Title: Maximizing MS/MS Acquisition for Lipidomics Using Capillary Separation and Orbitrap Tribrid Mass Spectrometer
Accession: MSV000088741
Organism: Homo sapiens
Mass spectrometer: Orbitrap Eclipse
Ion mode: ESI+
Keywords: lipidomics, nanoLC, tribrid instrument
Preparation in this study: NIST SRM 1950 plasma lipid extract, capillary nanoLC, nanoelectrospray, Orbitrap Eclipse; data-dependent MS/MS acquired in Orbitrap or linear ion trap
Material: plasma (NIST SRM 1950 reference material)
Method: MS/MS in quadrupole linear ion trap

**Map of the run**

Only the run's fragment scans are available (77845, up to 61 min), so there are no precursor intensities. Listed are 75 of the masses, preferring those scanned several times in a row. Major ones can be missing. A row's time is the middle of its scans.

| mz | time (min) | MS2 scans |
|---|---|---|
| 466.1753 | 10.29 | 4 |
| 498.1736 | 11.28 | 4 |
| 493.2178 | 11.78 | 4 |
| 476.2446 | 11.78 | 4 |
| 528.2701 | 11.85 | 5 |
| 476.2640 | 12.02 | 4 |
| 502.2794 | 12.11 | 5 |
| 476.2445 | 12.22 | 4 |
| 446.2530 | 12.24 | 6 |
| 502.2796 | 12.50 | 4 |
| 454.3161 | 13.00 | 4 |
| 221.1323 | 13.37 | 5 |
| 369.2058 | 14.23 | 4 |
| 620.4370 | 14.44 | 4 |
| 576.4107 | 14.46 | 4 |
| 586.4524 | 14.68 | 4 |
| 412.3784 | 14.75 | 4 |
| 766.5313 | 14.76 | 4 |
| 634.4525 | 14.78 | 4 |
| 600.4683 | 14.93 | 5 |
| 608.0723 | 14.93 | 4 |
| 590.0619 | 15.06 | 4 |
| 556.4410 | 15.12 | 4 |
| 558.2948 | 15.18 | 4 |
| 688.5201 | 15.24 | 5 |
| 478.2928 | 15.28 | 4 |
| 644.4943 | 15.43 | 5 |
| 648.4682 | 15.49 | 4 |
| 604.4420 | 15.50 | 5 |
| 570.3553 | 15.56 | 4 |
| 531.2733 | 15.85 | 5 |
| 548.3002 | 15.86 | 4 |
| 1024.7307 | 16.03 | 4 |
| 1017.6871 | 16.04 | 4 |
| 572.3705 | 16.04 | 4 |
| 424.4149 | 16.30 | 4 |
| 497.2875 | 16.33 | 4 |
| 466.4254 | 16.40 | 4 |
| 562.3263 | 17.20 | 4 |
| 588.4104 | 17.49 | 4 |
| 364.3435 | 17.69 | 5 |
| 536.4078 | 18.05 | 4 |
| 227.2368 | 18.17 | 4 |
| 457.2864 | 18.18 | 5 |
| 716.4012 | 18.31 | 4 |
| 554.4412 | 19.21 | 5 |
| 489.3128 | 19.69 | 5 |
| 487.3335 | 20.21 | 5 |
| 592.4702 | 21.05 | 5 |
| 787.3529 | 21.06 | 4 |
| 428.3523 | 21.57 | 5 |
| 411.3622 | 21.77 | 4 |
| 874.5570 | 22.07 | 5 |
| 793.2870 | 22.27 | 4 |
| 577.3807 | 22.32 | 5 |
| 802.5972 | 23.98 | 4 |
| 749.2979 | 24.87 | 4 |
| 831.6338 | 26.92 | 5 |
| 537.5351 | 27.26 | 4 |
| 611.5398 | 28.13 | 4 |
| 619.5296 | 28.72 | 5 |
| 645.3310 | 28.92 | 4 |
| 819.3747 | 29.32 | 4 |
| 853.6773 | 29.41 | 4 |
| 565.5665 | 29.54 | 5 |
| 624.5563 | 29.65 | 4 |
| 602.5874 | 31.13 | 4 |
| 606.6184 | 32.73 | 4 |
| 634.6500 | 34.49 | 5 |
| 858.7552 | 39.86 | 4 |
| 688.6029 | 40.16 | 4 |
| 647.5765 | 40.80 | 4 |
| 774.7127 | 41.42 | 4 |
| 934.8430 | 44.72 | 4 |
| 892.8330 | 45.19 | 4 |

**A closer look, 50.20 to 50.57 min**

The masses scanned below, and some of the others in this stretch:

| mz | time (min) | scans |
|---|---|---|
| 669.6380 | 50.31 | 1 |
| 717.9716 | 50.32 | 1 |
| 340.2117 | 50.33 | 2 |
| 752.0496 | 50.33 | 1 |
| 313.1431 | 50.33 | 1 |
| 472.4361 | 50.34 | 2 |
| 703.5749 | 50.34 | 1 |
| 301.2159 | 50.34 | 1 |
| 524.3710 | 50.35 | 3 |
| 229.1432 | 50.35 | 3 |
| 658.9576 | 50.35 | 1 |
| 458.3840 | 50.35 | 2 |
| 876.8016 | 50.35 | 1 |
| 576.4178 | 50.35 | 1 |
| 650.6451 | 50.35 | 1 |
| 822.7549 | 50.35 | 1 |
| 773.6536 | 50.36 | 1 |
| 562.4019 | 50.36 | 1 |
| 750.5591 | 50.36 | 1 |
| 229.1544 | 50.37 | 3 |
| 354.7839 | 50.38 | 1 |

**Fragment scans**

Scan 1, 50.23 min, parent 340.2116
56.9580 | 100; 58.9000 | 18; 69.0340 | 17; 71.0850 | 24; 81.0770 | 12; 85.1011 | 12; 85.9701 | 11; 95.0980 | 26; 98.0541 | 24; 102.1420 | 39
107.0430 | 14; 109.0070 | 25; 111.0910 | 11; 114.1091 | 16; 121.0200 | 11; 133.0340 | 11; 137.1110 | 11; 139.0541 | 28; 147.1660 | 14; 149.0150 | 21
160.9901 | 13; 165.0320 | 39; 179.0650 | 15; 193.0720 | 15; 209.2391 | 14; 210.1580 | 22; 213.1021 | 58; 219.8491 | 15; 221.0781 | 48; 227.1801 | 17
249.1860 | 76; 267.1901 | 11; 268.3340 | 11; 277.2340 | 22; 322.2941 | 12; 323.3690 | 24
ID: Tentative composition C18H30NO5+.

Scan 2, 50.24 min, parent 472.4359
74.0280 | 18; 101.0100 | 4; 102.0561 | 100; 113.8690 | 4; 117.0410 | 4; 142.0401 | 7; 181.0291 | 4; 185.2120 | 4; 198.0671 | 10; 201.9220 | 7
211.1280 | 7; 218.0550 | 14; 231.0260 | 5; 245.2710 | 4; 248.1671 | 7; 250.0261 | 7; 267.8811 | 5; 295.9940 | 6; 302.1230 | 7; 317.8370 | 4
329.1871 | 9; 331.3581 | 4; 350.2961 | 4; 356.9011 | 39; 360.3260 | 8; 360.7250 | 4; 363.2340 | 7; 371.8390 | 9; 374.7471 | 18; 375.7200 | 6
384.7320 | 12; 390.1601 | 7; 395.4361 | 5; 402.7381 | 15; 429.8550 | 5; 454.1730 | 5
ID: Tentative composition C28H58NO4+.

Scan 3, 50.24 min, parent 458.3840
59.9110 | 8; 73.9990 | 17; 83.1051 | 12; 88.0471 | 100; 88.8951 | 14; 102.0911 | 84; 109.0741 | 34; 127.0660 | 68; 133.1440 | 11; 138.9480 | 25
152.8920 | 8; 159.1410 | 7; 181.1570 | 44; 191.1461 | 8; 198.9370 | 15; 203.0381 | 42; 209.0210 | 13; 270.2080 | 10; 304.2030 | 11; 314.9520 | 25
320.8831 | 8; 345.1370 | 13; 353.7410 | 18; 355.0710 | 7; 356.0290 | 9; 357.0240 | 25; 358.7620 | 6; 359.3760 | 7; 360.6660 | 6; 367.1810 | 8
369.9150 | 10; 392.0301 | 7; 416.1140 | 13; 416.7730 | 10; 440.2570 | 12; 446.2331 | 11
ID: No annotation.

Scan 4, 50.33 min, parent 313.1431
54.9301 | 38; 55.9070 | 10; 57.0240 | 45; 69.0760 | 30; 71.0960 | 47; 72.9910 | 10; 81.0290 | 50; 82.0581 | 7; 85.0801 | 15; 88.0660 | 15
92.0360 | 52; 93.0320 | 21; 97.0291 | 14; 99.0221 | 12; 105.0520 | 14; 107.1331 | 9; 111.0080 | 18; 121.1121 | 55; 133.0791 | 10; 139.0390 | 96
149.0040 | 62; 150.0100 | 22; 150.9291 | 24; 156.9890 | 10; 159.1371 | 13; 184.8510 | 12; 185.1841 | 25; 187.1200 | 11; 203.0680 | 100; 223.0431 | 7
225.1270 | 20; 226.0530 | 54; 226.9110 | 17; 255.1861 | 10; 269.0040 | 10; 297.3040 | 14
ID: Mass differences fit C6H12O6 to 133.0791.

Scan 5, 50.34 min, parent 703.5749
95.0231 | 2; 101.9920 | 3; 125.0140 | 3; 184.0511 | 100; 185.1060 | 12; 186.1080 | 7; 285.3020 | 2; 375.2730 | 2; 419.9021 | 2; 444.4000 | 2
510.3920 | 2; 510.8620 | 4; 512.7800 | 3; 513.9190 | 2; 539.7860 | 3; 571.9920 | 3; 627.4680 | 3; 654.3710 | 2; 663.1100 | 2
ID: Tentative composition C39H80N2O6P+. Confidence 0.85.
Peaks: m/z 185.1060 C12H13N2+

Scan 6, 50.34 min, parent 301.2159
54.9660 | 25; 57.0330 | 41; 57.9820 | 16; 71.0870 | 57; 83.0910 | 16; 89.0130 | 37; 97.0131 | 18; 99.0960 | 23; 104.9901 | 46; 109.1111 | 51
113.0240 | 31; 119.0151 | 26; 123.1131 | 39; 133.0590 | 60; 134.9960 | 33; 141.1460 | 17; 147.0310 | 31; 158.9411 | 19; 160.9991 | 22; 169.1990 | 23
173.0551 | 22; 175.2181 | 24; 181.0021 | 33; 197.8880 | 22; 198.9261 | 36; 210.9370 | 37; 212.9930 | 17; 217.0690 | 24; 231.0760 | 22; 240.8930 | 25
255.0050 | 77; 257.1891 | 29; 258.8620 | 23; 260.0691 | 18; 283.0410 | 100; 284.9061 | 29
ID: Unassigned.

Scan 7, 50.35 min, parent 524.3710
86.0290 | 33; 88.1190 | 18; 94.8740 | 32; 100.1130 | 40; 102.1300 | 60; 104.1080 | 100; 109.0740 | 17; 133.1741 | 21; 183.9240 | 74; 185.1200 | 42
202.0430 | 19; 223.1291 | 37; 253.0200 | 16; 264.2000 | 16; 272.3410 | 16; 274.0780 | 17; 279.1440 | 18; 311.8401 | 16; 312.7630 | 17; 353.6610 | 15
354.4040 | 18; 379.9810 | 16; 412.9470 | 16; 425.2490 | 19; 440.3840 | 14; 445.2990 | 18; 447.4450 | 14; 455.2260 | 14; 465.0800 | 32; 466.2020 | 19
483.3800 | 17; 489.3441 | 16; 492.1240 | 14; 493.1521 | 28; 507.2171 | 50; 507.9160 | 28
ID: Tentative composition C26H55NO7P+. Much of the strong signal is not assigned to this ion.

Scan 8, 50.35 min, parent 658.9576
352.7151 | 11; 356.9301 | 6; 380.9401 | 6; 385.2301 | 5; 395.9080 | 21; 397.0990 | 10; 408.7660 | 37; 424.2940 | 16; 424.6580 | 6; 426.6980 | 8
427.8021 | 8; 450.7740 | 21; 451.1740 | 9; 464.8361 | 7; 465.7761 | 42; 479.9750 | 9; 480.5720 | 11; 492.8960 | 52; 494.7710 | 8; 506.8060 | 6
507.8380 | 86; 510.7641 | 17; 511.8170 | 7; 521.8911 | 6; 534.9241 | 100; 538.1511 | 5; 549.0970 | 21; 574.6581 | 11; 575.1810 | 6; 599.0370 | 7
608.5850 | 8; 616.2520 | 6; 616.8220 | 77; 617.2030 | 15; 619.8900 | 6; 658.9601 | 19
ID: Reads as inorganic or metal-containing ion. Confidence 0.65.

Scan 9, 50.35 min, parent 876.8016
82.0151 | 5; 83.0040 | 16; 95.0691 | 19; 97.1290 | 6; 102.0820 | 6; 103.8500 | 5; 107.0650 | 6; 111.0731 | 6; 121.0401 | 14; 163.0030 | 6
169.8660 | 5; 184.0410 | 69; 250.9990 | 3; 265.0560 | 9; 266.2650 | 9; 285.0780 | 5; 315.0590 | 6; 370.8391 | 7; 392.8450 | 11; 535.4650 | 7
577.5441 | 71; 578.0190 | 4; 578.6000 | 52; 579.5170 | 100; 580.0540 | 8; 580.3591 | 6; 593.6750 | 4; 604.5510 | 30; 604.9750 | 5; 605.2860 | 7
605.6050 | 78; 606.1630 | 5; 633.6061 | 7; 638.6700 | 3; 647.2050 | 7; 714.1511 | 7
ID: Tentative composition C55H106NO6+.

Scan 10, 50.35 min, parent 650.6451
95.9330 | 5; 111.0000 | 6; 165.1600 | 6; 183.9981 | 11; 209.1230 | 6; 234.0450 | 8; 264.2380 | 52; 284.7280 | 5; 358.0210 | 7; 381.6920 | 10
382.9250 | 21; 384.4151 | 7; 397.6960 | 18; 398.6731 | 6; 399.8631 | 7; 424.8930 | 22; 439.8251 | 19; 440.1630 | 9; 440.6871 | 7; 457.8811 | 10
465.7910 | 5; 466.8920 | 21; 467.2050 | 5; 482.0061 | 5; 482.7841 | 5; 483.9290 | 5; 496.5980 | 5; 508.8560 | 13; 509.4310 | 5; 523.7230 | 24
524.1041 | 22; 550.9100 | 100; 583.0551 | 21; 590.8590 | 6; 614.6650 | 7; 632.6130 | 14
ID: Tentative composition C42H84NO3+. Much of the strong signal is not assigned to this ion.

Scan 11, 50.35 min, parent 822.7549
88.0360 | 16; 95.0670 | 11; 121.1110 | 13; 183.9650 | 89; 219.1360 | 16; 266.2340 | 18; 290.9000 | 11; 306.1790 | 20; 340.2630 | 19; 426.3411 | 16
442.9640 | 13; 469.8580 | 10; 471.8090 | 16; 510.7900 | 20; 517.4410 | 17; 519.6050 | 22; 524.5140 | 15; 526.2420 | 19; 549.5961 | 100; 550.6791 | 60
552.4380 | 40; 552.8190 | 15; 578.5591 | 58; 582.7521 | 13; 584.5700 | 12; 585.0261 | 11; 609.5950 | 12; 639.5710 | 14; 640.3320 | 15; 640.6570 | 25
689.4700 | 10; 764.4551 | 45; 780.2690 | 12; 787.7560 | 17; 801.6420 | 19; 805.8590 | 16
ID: Tentative composition C51H100NO6+. Much of the strong signal is not assigned to this ion.

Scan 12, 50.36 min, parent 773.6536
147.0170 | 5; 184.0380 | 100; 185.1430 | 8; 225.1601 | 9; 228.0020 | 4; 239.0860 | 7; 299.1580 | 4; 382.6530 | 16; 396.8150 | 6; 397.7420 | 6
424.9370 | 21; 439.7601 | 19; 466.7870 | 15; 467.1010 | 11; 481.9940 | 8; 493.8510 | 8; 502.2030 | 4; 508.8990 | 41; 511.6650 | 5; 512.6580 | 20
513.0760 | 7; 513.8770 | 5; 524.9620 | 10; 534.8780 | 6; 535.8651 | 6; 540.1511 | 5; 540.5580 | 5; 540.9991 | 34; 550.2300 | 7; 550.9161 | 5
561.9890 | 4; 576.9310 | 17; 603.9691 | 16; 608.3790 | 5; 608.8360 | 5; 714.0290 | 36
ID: Tentative composition C44H90N2O6P+. Much of the strong signal is not assigned to this ion.

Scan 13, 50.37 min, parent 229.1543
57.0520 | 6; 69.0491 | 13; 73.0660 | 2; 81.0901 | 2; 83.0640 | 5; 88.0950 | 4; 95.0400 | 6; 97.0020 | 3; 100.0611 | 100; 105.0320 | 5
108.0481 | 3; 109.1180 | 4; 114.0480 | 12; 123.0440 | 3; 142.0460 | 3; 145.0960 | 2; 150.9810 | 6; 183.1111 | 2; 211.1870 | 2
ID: Tentative composition C11H21N2O3+. This scan alone may not settle the call. Much of the strong signal is not assigned to this ion.

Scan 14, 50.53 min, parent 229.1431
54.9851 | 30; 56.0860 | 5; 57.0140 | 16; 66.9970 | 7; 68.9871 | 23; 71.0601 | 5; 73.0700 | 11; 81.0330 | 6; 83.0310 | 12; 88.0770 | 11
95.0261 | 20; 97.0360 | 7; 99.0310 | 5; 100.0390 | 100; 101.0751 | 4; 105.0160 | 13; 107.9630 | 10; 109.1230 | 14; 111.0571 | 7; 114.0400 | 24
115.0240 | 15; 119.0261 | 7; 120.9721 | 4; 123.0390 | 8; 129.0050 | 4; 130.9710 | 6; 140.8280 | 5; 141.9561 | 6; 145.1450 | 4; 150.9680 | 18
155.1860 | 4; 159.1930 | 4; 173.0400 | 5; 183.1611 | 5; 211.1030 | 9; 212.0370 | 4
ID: No confident match or formula.

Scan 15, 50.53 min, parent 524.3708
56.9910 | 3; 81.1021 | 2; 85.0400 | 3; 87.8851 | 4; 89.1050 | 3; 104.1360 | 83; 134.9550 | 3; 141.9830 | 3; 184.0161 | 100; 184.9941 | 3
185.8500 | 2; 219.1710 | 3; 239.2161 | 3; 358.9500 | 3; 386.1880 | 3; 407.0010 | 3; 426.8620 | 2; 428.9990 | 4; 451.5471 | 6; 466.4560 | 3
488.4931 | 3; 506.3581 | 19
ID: Tentative composition C26H55NO7P+. This scan alone may not settle the call. Confidence 0.82.
Peaks: m/z 184.0161 C7H7NO3P+ | m/z 506.3581 C26H53NO6P+ (H2O lost)

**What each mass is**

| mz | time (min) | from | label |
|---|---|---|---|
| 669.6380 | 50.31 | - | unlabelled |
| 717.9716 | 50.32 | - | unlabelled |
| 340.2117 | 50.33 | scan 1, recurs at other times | tentatively C18H30NO5+ (perhaps background, or a peak's tail) |
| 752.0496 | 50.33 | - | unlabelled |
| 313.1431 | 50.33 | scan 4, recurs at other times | unlabelled (perhaps background, or a peak's tail) |
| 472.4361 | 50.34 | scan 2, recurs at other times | tentatively C28H58NO4+ (perhaps background, or a peak's tail) |
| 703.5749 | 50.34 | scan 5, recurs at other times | tentatively C39H80N2O6P+ (perhaps background, or a peak's tail) |
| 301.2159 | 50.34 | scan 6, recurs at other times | unlabelled (perhaps background, or a peak's tail) |
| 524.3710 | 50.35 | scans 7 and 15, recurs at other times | tentatively C26H55NO7P+ (the spectrum may be mixed) (perhaps background, or a peak's tail) |
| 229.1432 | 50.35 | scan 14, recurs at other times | unlabelled (perhaps background, or a peak's tail) |
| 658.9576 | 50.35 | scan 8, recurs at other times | probably an inorganic or metal-containing ion (perhaps background, or a peak's tail) |
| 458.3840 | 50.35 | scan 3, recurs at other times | unlabelled (perhaps background, or a peak's tail) |
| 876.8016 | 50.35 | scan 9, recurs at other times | tentatively C55H106NO6+ (perhaps background, or a peak's tail) |
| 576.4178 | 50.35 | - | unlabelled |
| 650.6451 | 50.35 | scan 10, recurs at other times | tentatively C42H84NO3+ (the spectrum may be mixed) (perhaps background, or a peak's tail) |
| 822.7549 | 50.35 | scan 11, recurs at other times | tentatively C51H100NO6+ (the spectrum may be mixed) (perhaps background, or a peak's tail) |
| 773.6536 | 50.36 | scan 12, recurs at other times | tentatively C44H90N2O6P+ (the spectrum may be mixed) (perhaps background, or a peak's tail) |
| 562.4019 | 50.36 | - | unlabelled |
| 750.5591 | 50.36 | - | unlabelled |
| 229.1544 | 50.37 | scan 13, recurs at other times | tentatively C11H21N2O3+ (the spectrum may be mixed) (perhaps background, or a peak's tail) |
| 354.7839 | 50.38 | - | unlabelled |